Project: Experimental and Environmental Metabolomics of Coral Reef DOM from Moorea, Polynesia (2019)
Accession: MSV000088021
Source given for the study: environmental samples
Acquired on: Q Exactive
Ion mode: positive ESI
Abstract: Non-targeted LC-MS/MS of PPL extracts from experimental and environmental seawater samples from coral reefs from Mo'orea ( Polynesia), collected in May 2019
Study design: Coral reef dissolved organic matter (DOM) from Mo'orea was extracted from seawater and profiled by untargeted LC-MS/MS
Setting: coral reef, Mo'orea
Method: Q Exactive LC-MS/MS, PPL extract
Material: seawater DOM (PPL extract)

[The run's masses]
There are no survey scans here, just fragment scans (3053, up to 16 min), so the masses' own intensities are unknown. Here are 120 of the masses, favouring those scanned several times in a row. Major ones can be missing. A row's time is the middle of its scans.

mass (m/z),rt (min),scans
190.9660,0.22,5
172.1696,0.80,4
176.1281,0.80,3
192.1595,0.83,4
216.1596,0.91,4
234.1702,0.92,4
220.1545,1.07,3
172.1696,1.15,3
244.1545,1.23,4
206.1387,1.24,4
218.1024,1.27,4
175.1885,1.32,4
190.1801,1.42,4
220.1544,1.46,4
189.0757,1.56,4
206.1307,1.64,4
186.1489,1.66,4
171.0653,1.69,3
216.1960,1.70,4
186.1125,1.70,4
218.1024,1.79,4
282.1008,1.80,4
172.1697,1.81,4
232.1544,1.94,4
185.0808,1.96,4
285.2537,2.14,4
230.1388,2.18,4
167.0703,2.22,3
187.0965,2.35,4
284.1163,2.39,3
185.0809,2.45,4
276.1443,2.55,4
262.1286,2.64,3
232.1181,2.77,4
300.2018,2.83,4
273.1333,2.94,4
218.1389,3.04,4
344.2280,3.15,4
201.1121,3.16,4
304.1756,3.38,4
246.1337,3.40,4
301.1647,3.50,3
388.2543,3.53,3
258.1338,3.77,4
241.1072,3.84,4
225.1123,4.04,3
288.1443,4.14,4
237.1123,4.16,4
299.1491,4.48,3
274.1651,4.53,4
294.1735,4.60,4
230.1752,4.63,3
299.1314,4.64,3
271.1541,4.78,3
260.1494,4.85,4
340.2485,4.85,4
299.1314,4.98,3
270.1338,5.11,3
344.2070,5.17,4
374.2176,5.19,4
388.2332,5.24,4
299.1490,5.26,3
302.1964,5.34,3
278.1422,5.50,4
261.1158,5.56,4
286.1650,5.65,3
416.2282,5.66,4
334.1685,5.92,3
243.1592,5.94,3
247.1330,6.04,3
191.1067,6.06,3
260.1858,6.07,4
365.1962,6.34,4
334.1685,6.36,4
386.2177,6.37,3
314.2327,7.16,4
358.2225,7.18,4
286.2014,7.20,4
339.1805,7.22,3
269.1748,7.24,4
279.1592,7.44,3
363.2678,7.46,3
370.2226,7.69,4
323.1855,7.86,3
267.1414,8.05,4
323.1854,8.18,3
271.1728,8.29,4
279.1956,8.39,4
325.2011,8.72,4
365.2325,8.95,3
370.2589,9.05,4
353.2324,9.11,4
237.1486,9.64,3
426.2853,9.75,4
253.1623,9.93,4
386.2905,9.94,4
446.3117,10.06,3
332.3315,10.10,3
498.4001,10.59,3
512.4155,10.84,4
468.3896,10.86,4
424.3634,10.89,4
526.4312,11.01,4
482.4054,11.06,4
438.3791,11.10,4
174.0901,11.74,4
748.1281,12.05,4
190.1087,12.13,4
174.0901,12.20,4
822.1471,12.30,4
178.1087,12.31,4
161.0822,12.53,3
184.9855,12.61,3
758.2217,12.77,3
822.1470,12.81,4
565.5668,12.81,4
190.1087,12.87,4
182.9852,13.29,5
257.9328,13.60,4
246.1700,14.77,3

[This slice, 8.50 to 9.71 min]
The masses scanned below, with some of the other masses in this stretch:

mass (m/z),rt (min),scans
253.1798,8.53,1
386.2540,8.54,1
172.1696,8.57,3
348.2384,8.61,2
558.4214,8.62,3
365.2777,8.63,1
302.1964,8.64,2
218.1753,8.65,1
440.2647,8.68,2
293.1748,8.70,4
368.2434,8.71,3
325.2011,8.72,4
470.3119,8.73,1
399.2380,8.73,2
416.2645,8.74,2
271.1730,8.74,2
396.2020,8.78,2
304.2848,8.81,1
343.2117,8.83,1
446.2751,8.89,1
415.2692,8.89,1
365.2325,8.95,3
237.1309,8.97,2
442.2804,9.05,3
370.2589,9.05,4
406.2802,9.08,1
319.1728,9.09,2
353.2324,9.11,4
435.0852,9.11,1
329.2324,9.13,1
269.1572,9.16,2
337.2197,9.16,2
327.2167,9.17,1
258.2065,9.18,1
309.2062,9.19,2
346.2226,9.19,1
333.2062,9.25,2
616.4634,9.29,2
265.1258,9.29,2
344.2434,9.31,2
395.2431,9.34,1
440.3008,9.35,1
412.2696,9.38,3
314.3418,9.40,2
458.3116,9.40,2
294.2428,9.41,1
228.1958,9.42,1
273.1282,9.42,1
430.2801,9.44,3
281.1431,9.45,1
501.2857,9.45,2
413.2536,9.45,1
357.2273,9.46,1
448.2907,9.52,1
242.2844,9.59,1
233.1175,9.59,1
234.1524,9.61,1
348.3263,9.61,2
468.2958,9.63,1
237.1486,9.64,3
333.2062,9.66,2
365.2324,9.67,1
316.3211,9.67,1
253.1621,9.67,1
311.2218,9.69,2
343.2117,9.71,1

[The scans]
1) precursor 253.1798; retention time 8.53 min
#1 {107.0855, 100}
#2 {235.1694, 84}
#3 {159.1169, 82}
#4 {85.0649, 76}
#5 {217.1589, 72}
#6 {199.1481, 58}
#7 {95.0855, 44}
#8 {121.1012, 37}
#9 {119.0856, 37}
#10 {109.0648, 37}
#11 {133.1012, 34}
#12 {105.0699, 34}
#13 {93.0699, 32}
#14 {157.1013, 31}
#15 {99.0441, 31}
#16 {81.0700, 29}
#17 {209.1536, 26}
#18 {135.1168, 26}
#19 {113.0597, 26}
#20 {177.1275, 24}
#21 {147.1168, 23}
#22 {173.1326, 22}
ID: Ion C15H25O3+, likely [M+H]+ of C15H24O3; structure open.
Assigned peaks: 235.1694 C15H23O2+ (H2O lost); 217.1589 C15H21O+ (2 H2O lost); 209.1536 C13H21O2+ (C2H4O lost); 199.1481 C15H19+ (3 H2O lost); 177.1275 C12H17O+ (C3H8O2 lost); 173.1326 C13H17+; 159.1169 C12H15+; 157.1013 C12H13+; 147.1168 C11H15+; 135.1168 C10H15+; 119.0856 C9H11+; 113.0597 C6H9O2+; 109.0648 C7H9O+; 107.0855 C8H11+; 105.0699 C8H9+; 99.0441 C5H7O2+; 95.0855 C7H11+; 93.0699 C7H9+; 85.0649 C5H9O+; 81.0700 C6H9+

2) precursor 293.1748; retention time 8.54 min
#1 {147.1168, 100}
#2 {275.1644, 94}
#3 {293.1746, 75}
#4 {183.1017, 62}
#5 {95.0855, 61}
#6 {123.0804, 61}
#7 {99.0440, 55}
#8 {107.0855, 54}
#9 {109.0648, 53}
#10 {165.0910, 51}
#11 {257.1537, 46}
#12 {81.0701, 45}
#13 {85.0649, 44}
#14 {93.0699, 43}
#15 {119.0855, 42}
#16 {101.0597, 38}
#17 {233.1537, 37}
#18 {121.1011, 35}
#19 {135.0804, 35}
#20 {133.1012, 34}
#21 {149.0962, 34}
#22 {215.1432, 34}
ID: Ion formula C17H25O4+; adduct and structure open.
Assigned peaks: 293.1746 precursor; 275.1644 C17H23O3+ (H2O lost); 257.1537 C17H21O2+ (2 H2O lost); 233.1537 C15H21O2+ (C2H4O2 lost); 215.1432 C15H19O+ (C2H6O3 lost); 183.1017 C10H15O3+; 165.0910 C10H13O2+; 147.1168 C11H15+; 119.0855 C9H11+; 109.0648 C7H9O+; 107.0855 C8H11+; 101.0597 C5H9O2+; 99.0440 C5H7O2+; 95.0855 C7H11+; 93.0699 C7H9+; 85.0649 C5H9O+; 81.0701 C6H9+

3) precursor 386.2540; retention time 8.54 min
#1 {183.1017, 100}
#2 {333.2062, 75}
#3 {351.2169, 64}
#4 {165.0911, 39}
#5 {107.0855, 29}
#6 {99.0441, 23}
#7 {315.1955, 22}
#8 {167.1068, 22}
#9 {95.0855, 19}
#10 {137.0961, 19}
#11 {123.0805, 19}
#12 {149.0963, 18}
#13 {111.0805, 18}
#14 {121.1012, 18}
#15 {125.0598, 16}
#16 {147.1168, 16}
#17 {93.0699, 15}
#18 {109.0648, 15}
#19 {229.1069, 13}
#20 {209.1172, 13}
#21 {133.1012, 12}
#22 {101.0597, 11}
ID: Ion formula C20H36NO6+; adduct and structure open.
Assigned peaks: 351.2169 C20H31O5+ (H2O + NH3 lost); 333.2062 C20H29O4+ (2 H2O + NH3 lost); 315.1955 C20H27O3+; 229.1069 C11H17O5+; 209.1172 C12H17O3+; 183.1017 C10H15O3+; 167.1068 C10H15O2+; 165.0911 C10H13O2+; 147.1168 C11H15+; 137.0961 C9H13O+; 125.0598 C7H9O2+; 111.0805 C7H11O+; 109.0648 C7H9O+; 107.0855 C8H11+; 101.0597 C5H9O2+; 99.0441 C5H7O2+; 95.0855 C7H11+; 93.0699 C7H9+

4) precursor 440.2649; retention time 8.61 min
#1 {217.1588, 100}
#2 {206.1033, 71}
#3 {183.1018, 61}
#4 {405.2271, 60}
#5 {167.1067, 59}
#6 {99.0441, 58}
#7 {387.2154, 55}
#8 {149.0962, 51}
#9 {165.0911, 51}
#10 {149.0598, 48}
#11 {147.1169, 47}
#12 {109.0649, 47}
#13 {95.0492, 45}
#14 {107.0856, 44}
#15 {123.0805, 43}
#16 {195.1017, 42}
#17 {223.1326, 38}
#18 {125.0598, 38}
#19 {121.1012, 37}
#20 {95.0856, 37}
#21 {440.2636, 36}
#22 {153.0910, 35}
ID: Ion formula C23H38NO7+; adduct and structure open.
Assigned peaks: 440.2636 precursor; 405.2271 C23H33O6+ (H2O + NH3 lost); 223.1326 C13H19O3+; 217.1588 C15H21O+; 206.1033 C8H16NO5+; 195.1017 C11H15O3+; 183.1018 C10H15O3+; 167.1067 C10H15O2+; 165.0911 C10H13O2+; 153.0910 C9H13O2+; 149.0598 C9H9O2+; 147.1169 C11H15+; 125.0598 C7H9O2+; 109.0649 C7H9O+; 107.0856 C8H11+; 99.0441 C5H7O2+; 95.0856 C7H11+; 95.0492 C6H7O+

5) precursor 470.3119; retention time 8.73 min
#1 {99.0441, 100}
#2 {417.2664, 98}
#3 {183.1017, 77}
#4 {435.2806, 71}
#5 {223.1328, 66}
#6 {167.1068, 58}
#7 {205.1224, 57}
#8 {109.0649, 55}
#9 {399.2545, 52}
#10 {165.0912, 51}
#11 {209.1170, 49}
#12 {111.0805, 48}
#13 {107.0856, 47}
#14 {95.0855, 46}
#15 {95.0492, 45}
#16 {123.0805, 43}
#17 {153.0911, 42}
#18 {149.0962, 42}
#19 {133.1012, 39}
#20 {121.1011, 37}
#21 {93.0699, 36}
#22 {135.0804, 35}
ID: Ion C25H44NO7+, likely [M+NH4]+ of C25H40O7; structure open.
Assigned peaks: 223.1328 C13H19O3+; 209.1170 C12H17O3+; 205.1224 C13H17O2+; 183.1017 C10H15O3+; 167.1068 C10H15O2+; 165.0912 C10H13O2+; 153.0911 C9H13O2+; 111.0805 C7H11O+; 109.0649 C7H9O+; 107.0856 C8H11+; 99.0441 C5H7O2+; 95.0855 C7H11+; 95.0492 C6H7O+; 93.0699 C7H9+

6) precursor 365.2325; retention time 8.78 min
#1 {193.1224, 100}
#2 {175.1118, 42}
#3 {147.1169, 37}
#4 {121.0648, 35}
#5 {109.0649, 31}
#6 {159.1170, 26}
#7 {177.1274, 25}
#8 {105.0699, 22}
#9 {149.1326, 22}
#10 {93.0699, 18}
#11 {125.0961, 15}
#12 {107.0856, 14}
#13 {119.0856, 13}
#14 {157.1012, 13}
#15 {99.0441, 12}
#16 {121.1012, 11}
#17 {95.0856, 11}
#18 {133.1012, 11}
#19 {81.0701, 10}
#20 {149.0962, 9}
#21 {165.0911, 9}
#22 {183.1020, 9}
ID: Ion formula C21H33O5+; adduct and structure open.
Assigned peaks: 193.1224 C12H17O2+; 183.1020 C10H15O3+; 177.1274 C12H17O+; 175.1118 C12H15O+; 165.0911 C10H13O2+; 159.1170 C12H15+; 157.1012 C12H13+; 149.1326 C11H17+; 147.1169 C11H15+; 125.0961 C8H13O+; 121.0648 C8H9O+; 119.0856 C9H11+; 109.0649 C7H9O+; 107.0856 C8H11+; 105.0699 C8H9+; 99.0441 C5H7O2+; 95.0856 C7H11+; 93.0699 C7H9+; 81.0701 C6H9+

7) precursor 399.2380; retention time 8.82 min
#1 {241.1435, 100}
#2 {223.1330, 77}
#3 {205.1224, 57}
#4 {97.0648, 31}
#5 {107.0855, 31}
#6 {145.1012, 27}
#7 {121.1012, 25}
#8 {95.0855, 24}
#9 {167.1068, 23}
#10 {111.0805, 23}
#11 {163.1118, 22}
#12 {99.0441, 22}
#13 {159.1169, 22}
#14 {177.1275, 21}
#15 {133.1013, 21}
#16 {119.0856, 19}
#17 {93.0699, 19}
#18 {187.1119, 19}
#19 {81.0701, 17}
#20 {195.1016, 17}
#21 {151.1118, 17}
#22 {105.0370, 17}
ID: Ion formula C21H35O7+; adduct and structure open.
Assigned peaks: 241.1435 C13H21O4+; 223.1330 C13H19O3+; 205.1224 C13H17O2+; 195.1016 C11H15O3+; 187.1119 C13H15O+; 177.1275 C12H17O+; 167.1068 C10H15O2+; 163.1118 C11H15O+; 159.1169 C12H15+; 151.1118 C10H15O+; 145.1012 C11H13+; 119.0856 C9H11+; 111.0805 C7H11O+; 107.0855 C8H11+; 99.0441 C5H7O2+; 97.0648 C6H9O+; 95.0855 C7H11+; 93.0699 C7H9+; 81.0701 C6H9+

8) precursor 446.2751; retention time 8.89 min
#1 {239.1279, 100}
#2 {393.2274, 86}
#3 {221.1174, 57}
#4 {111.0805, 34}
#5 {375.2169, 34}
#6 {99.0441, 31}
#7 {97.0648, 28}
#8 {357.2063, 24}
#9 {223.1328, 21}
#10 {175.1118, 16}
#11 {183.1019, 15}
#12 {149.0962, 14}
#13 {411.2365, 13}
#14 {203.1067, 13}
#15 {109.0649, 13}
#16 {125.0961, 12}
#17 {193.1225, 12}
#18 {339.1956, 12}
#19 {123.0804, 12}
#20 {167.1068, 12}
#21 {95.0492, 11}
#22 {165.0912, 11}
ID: Tentative composition C22H40NO8+.
Assigned peaks: 393.2274 C22H33O6+ (2 H2O + NH3 lost); 375.2169 C22H31O5+; 357.2063 C22H29O4+; 239.1279 C13H19O4+; 223.1328 C13H19O3+; 221.1174 C13H17O3+; 203.1067 C13H15O2+; 193.1225 C12H17O2+; 183.1019 C10H15O3+; 175.1118 C12H15O+; 167.1068 C10H15O2+; 165.0912 C10H13O2+; 125.0961 C8H13O+; 111.0805 C7H11O+; 109.0649 C7H9O+; 99.0441 C5H7O2+; 97.0648 C6H9O+; 95.0492 C6H7O+

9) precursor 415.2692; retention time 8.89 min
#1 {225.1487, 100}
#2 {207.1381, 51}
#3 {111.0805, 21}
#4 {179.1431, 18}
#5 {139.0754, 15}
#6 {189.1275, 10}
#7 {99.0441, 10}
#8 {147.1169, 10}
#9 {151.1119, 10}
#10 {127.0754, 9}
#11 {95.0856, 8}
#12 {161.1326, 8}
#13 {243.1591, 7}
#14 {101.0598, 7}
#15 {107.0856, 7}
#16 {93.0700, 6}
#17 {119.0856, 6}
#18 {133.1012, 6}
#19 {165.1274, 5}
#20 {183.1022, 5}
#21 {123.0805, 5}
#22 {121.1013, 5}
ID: Ion C22H39O7+, likely [M+H]+ of C22H38O7; structure open.
Assigned peaks: 243.1591 C13H23O4+; 225.1487 C13H21O3+; 207.1381 C13H19O2+; 189.1275 C13H17O+; 183.1022 C10H15O3+; 179.1431 C12H19O+; 165.1274 C11H17O+; 161.1326 C12H17+; 151.1119 C10H15O+; 147.1169 C11H15+; 139.0754 C8H11O2+; 127.0754 C7H11O2+; 119.0856 C9H11+; 111.0805 C7H11O+; 107.0856 C8H11+; 101.0598 C5H9O2+; 99.0441 C5H7O2+; 95.0856 C7H11+; 93.0700 C7H9+

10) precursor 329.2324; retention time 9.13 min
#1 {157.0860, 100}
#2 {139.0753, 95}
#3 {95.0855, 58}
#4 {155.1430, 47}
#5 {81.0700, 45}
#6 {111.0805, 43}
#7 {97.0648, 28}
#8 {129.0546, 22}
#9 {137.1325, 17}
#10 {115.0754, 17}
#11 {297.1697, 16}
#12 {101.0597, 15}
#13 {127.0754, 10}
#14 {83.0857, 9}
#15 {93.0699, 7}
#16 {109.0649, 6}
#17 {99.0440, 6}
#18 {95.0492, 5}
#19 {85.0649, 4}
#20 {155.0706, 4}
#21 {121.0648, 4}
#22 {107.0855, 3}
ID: Tentative composition C18H33O5+. The call may need more than this one scan.
Assigned peaks: 157.0860 C8H13O3+; 155.1430 C10H19O+; 139.0753 C8H11O2+; 137.1325 C10H17+; 129.0546 C6H9O3+; 127.0754 C7H11O2+; 115.0754 C6H11O2+; 111.0805 C7H11O+; 109.0649 C7H9O+; 101.0597 C5H9O2+; 99.0440 C5H7O2+; 97.0648 C6H9O+; 95.0855 C7H11+; 95.0492 C6H7O+; 93.0699 C7H9+; 85.0649 C5H9O+; 83.0857 C6H11+; 81.0700 C6H9+

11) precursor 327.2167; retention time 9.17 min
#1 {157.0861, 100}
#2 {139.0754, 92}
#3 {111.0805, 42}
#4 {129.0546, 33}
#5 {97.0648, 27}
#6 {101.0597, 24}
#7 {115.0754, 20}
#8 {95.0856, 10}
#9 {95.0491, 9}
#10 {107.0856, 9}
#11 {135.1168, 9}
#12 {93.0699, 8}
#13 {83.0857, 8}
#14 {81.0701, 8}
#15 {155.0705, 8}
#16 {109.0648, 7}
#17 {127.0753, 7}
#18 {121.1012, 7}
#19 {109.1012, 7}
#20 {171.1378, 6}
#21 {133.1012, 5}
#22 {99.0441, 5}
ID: Tentative composition C18H31O5+.
Assigned peaks: 171.1378 C10H19O2+; 157.0861 C8H13O3+; 155.0705 C8H11O3+; 139.0754 C8H11O2+; 135.1168 C10H15+; 129.0546 C6H9O3+; 127.0753 C7H11O2+; 115.0754 C6H11O2+; 111.0805 C7H11O+; 109.1012 C8H13+; 109.0648 C7H9O+; 107.0856 C8H11+; 101.0597 C5H9O2+; 99.0441 C5H7O2+; 97.0648 C6H9O+; 95.0856 C7H11+; 95.0491 C6H7O+; 93.0699 C7H9+; 83.0857 C6H11+; 81.0701 C6H9+

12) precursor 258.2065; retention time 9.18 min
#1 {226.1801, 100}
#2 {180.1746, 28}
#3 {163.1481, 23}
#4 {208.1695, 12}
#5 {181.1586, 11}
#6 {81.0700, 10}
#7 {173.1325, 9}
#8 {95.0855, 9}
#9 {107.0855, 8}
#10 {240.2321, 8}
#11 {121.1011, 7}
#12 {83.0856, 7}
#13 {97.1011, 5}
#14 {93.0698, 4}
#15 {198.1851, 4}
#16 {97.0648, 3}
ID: Ion formula C14H28NO3+; adduct and structure open.
Assigned peaks: 226.1801 C13H24NO2+ (CH4O lost); 208.1695 C13H22NO+; 198.1851 C12H24NO+ (C2H4O2 lost); 181.1586 C12H21O+ (C2H7NO2 lost); 180.1746 C12H22N+ (C2H6O3 lost); 173.1325 C13H17+; 163.1481 C12H19+; 107.0855 C8H11+; 97.1011 C7H13+; 95.0855 C7H11+; 93.0698 C7H9+; 83.0856 C6H11+; 81.0700 C6H9+

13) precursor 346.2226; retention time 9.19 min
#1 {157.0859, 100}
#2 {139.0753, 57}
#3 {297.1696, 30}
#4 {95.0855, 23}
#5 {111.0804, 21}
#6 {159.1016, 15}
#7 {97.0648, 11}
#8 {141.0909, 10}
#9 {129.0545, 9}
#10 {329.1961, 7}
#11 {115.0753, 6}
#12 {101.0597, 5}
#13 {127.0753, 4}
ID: Ion C17H32NO6+, likely [M+NH4]+ of C17H28O6; structure open.
Assigned peaks: 329.1961 C17H29O6+ (NH3 lost); 297.1696 C16H25O5+; 159.1016 C8H15O3+; 157.0859 C8H13O3+; 141.0909 C8H13O2+; 139.0753 C8H11O2+; 129.0545 C6H9O3+; 115.0753 C6H11O2+; 111.0804 C7H11O+; 101.0597 C5H9O2+; 97.0648 C6H9O+; 95.0855 C7H11+

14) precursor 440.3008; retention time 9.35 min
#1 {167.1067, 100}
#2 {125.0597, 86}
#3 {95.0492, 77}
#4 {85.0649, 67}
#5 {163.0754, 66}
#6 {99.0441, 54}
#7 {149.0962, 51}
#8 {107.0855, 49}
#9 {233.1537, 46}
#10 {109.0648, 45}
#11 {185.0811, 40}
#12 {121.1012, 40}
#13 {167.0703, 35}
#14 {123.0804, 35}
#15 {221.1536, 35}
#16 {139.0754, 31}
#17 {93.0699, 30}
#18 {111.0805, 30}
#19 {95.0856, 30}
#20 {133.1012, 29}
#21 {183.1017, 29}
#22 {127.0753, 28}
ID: Ion formula C24H42NO6+; adduct and structure open.
Assigned peaks: 233.1537 C15H21O2+; 221.1536 C14H21O2+; 185.0811 C9H13O4+; 183.1017 C10H15O3+; 167.1067 C10H15O2+; 167.0703 C9H11O3+; 163.0754 C10H11O2+; 139.0754 C8H11O2+; 127.0753 C7H11O2+; 125.0597 C7H9O2+; 111.0805 C7H11O+; 109.0648 C7H9O+; 107.0855 C8H11+; 99.0441 C5H7O2+; 95.0856 C7H11+; 95.0492 C6H7O+; 93.0699 C7H9+; 85.0649 C5H9O+

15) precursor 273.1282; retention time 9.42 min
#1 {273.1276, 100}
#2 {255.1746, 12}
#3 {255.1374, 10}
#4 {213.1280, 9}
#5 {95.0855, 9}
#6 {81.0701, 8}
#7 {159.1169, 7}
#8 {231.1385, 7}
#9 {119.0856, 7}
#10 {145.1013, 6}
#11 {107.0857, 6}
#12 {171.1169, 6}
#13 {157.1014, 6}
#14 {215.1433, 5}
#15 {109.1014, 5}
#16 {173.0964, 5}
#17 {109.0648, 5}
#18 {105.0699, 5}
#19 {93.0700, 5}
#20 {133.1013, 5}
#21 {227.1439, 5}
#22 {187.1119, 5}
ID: Tentative composition C15H22NaOS+. Another ion of the same compound would help confirm this.
Assigned peaks: 273.1276 precursor; 215.1433 C15H19O+; 187.1119 C13H15O+; 173.0964 C12H13O+; 171.1169 C13H15+; 159.1169 C12H15+; 157.1014 C12H13+; 145.1013 C11H13+; 119.0856 C9H11+; 109.1014 C8H13+; 109.0648 C7H9O+; 107.0857 C8H11+; 105.0699 C8H9+; 95.0855 C7H11+; 93.0700 C7H9+; 81.0701 C6H9+

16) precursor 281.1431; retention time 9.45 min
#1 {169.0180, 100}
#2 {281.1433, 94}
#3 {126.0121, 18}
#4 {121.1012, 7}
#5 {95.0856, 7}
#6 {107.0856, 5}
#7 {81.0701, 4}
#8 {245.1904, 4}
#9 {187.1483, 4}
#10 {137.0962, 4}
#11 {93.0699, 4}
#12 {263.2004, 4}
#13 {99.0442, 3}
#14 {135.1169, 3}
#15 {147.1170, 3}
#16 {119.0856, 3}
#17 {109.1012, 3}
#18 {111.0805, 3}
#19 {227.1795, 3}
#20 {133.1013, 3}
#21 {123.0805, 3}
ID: Small ions: 107.0856 C8H11+, 95.0856 C7H11+. Tentative formulas, best first: C13H21N4OS+ 0.28.

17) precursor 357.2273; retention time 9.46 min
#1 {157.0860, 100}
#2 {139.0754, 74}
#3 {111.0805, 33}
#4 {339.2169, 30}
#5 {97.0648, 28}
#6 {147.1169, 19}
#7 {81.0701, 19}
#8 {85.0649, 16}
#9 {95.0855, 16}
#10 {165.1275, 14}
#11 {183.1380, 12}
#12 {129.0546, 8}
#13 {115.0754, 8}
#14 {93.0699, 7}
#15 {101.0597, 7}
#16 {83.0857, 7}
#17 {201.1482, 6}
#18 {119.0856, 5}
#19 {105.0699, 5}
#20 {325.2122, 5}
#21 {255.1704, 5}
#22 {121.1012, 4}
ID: Ion C19H33O6+, likely [M+H]+ of C19H32O6; structure open.
Assigned peaks: 339.2169 C19H31O5+ (H2O lost); 201.1482 C11H21O3+; 183.1380 C11H19O2+; 165.1275 C11H17O+; 157.0860 C8H13O3+; 147.1169 C11H15+; 139.0754 C8H11O2+; 129.0546 C6H9O3+; 119.0856 C9H11+; 115.0754 C6H11O2+; 111.0805 C7H11O+; 105.0699 C8H9+; 101.0597 C5H9O2+; 97.0648 C6H9O+; 95.0855 C7H11+; 93.0699 C7H9+; 85.0649 C5H9O+; 83.0857 C6H11+; 81.0701 C6H9+

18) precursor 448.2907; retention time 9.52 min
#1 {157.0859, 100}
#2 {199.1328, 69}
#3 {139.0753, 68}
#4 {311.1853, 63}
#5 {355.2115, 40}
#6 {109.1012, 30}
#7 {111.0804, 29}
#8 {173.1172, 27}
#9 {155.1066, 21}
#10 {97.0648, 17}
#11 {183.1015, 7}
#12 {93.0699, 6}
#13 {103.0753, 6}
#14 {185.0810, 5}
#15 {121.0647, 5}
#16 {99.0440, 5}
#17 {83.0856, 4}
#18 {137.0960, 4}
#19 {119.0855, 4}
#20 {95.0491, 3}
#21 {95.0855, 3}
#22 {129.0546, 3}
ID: Ion C22H42NO8+, likely [M+NH4]+ of C22H38O8; structure open.
Assigned peaks: 355.2115 C19H31O6+; 199.1328 C11H19O3+; 185.0810 C9H13O4+; 183.1015 C10H15O3+; 173.1172 C9H17O3+; 157.0859 C8H13O3+; 155.1066 C9H15O2+; 139.0753 C8H11O2+; 137.0960 C9H13O+; 121.0647 C8H9O+; 111.0804 C7H11O+; 109.1012 C8H13+; 103.0753 C5H11O2+; 99.0440 C5H7O2+; 97.0648 C6H9O+; 93.0699 C7H9+; 83.0856 C6H11+

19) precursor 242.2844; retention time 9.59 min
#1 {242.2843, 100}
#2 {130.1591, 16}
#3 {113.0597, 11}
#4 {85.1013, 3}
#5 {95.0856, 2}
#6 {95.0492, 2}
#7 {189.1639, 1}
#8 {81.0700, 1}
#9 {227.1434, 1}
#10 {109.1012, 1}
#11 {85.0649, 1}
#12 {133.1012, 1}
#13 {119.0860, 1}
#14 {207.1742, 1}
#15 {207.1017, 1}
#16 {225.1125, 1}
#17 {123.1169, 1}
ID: Ion formula C16H36N+; adduct and structure open. Likely class: Organonitrogen compounds.
Assigned peaks: 242.2843 precursor; 130.1591 C8H20N+; 85.1013 C6H13+

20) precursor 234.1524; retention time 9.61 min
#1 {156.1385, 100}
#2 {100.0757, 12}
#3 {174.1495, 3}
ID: Tentative composition C11H24NO2S+.
Assigned peaks: 156.1385 C9H18NO+ (C2H6OS lost); 100.0757 C5H10NO+

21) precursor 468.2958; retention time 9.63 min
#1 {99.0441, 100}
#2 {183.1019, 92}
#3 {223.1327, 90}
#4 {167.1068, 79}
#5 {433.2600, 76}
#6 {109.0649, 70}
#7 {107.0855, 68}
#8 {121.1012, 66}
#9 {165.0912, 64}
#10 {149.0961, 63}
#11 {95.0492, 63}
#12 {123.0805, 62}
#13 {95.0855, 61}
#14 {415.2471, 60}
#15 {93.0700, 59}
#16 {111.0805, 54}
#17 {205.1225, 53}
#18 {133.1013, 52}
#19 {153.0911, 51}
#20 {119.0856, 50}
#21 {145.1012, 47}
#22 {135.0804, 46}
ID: Tentative composition C25H42NO7+.
Assigned peaks: 433.2600 C25H37O6+ (H2O + NH3 lost); 415.2471 C25H35O5+ (2 H2O + NH3 lost); 223.1327 C13H19O3+; 205.1225 C13H17O2+; 183.1019 C10H15O3+; 167.1068 C10H15O2+; 165.0912 C10H13O2+; 153.0911 C9H13O2+; 145.1012 C11H13+; 119.0856 C9H11+; 111.0805 C7H11O+; 109.0649 C7H9O+; 107.0855 C8H11+; 99.0441 C5H7O2+; 95.0855 C7H11+; 95.0492 C6H7O+; 93.0700 C7H9+

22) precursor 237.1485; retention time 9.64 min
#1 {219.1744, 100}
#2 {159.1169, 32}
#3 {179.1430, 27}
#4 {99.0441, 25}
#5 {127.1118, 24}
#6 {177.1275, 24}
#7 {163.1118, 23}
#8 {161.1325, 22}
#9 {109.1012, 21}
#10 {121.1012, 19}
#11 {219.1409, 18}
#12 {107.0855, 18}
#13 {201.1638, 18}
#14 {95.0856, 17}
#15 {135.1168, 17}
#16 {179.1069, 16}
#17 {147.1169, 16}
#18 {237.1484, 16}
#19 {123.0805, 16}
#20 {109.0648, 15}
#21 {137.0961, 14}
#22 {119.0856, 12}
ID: Ion formula C14H21O3+; adduct and structure open.
Assigned peaks: 237.1484 precursor; 179.1430 C12H19O+ (C2H2O2 lost); 179.1069 C11H15O2+ (C3H6O lost); 177.1275 C12H17O+ (C2H4O2 lost); 163.1118 C11H15O+ (C3H6O2 lost); 161.1325 C12H17+ (C2H4O3 lost); 159.1169 C12H15+ (C2H6O3 lost); 147.1169 C11H15+ (C3H6O3 lost); 137.0961 C9H13O+; 135.1168 C10H15+; 127.1118 C8H15O+; 119.0856 C9H11+; 109.1012 C8H13+; 109.0648 C7H9O+; 107.0855 C8H11+; 99.0441 C5H7O2+; 95.0856 C7H11+

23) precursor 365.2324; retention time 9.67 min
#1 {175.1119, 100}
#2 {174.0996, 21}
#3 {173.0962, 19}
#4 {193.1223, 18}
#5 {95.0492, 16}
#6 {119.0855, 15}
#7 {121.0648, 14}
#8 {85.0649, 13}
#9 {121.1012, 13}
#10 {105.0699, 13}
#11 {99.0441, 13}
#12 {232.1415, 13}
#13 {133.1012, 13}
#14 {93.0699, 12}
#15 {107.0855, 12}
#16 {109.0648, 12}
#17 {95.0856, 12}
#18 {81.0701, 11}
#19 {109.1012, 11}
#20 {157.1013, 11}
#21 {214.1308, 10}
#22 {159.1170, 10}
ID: Ion C21H33O5+, likely [M+H]+ of C21H32O5; structure open.
Assigned peaks: 193.1223 C12H17O2+; 175.1119 C12H15O+; 173.0962 C12H13O+; 159.1170 C12H15+; 157.1013 C12H13+; 121.0648 C8H9O+; 119.0855 C9H11+; 109.1012 C8H13+; 109.0648 C7H9O+; 107.0855 C8H11+; 105.0699 C8H9+; 99.0441 C5H7O2+; 95.0856 C7H11+; 95.0492 C6H7O+; 93.0699 C7H9+; 85.0649 C5H9O+; 81.0701 C6H9+
Possible structures for C21H32O5 [M+H]+ (probability): Pteridic acid A, CCC1C=CC2(OC1C)OC(C(C)C=CC=CC(=O)O)C(C)C(O)C2C: 10%; CC1CC2CC3(C)OC3C3(C)OOC(C)(C)C3=CCC3(C)CCC1(O2)O3: 4%; none of these: 86%

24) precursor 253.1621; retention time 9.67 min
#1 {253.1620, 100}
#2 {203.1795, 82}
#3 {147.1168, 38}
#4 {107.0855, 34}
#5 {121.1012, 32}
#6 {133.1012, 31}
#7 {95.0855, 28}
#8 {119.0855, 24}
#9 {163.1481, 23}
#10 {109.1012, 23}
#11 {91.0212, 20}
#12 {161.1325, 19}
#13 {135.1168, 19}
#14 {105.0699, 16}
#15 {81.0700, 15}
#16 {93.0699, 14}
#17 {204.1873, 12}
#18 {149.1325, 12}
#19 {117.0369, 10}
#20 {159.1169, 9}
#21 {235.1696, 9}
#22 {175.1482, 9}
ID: Tentative composition C15H25OS+.
Assigned peaks: 253.1620 precursor; 204.1873 C15H24+•; 203.1795 C15H23+ (H2OS lost); 175.1482 C13H19+ (C2H6OS lost); 163.1481 C12H19+ (C3H6OS lost); 161.1325 C12H17+ (C3H8OS lost); 159.1169 C12H15+; 149.1325 C11H17+; 147.1168 C11H15+; 135.1168 C10H15+; 119.0855 C9H11+; 117.0369 C5H9OS+; 109.1012 C8H13+; 107.0855 C8H11+; 105.0699 C8H9+; 95.0855 C7H11+; 93.0699 C7H9+; 91.0212 C3H7OS+; 81.0700 C6H9+

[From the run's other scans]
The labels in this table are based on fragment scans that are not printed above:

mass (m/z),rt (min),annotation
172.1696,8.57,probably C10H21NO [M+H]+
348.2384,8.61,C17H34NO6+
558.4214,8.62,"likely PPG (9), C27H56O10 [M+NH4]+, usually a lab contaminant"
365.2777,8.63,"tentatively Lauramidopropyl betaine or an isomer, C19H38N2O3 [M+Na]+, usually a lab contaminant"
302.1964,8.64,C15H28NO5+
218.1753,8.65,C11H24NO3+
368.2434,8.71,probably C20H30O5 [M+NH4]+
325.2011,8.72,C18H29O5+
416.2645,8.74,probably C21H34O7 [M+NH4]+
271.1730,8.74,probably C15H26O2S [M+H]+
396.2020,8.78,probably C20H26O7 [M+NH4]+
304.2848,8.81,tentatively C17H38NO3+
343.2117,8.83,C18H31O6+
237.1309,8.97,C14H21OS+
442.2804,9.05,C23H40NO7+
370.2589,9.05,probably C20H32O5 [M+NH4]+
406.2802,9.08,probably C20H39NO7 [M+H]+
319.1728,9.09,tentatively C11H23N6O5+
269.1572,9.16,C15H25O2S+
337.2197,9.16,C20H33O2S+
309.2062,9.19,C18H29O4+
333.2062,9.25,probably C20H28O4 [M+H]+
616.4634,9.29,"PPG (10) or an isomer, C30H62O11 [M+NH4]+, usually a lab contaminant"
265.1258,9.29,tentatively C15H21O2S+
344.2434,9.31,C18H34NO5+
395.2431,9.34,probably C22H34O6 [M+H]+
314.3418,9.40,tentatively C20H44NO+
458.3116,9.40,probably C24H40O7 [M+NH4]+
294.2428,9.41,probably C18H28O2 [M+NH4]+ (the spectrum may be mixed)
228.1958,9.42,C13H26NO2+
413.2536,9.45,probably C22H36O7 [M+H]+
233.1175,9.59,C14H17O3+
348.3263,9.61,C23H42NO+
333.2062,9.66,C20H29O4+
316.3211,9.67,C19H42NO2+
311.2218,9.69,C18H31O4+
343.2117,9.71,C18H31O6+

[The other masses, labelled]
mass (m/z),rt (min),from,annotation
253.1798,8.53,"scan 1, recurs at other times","probably C15H24O3 [M+H]+ (perhaps background, or a peak's tail)"
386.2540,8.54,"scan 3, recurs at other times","C20H36NO6+ (perhaps background, or a peak's tail)"
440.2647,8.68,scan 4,C23H38NO7+
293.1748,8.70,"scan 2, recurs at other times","C17H25O4+ (perhaps background, or a peak's tail)"
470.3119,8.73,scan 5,probably C25H40O7 [M+NH4]+
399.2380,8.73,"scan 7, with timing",probably [M+H]+ of the molecule that gives 416.2645 (C21H34O7)
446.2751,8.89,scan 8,tentatively C22H40NO8+
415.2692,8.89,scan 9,probably C22H38O7 [M+H]+
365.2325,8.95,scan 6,C21H33O5+
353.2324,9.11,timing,probably [M+H]+ of the molecule that gives 370.2589 (C20H32O5)
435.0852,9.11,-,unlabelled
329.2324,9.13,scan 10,tentatively C18H33O5+
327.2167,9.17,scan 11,tentatively C18H31O5+
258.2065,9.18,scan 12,C14H28NO3+
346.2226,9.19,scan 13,probably C17H28O6 [M+NH4]+
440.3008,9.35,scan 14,C24H42NO6+
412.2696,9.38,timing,probably [M+NH4]+ of the molecule that gives 395.2431 (C22H34O6)
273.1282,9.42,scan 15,tentatively C15H22NaOS+
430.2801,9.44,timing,probably [M+NH4]+ of the molecule that gives 413.2536 (C22H36O7)
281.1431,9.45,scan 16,unlabelled
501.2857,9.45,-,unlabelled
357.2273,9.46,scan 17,probably C19H32O6 [M+H]+
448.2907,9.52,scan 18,probably C22H38O8 [M+NH4]+
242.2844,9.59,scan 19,C16H36N+
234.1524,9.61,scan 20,tentatively C11H24NO2S+
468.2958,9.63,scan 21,tentatively C25H42NO7+
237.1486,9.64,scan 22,C14H21O3+
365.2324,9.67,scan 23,probably C21H32O5 [M+H]+
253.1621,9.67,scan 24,tentatively C15H25OS+

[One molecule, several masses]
- At 8.74 min, 2 masses probably come from one molecule, C21H34O7: 416.2645 [M+NH4]+ and 399.2380 [M+H]+.
- At 9.05 min, 2 masses probably come from one molecule, C20H32O5: 370.2589 [M+NH4]+ and 353.2324 [M+H]+.
- At 9.34 min, 2 masses probably come from one molecule, C22H34O6: 395.2431 [M+H]+ and 412.2696 [M+NH4]+.
- At 9.45 min, 2 masses probably come from one molecule, C22H36O7: 413.2536 [M+H]+ and 430.2801 [M+NH4]+.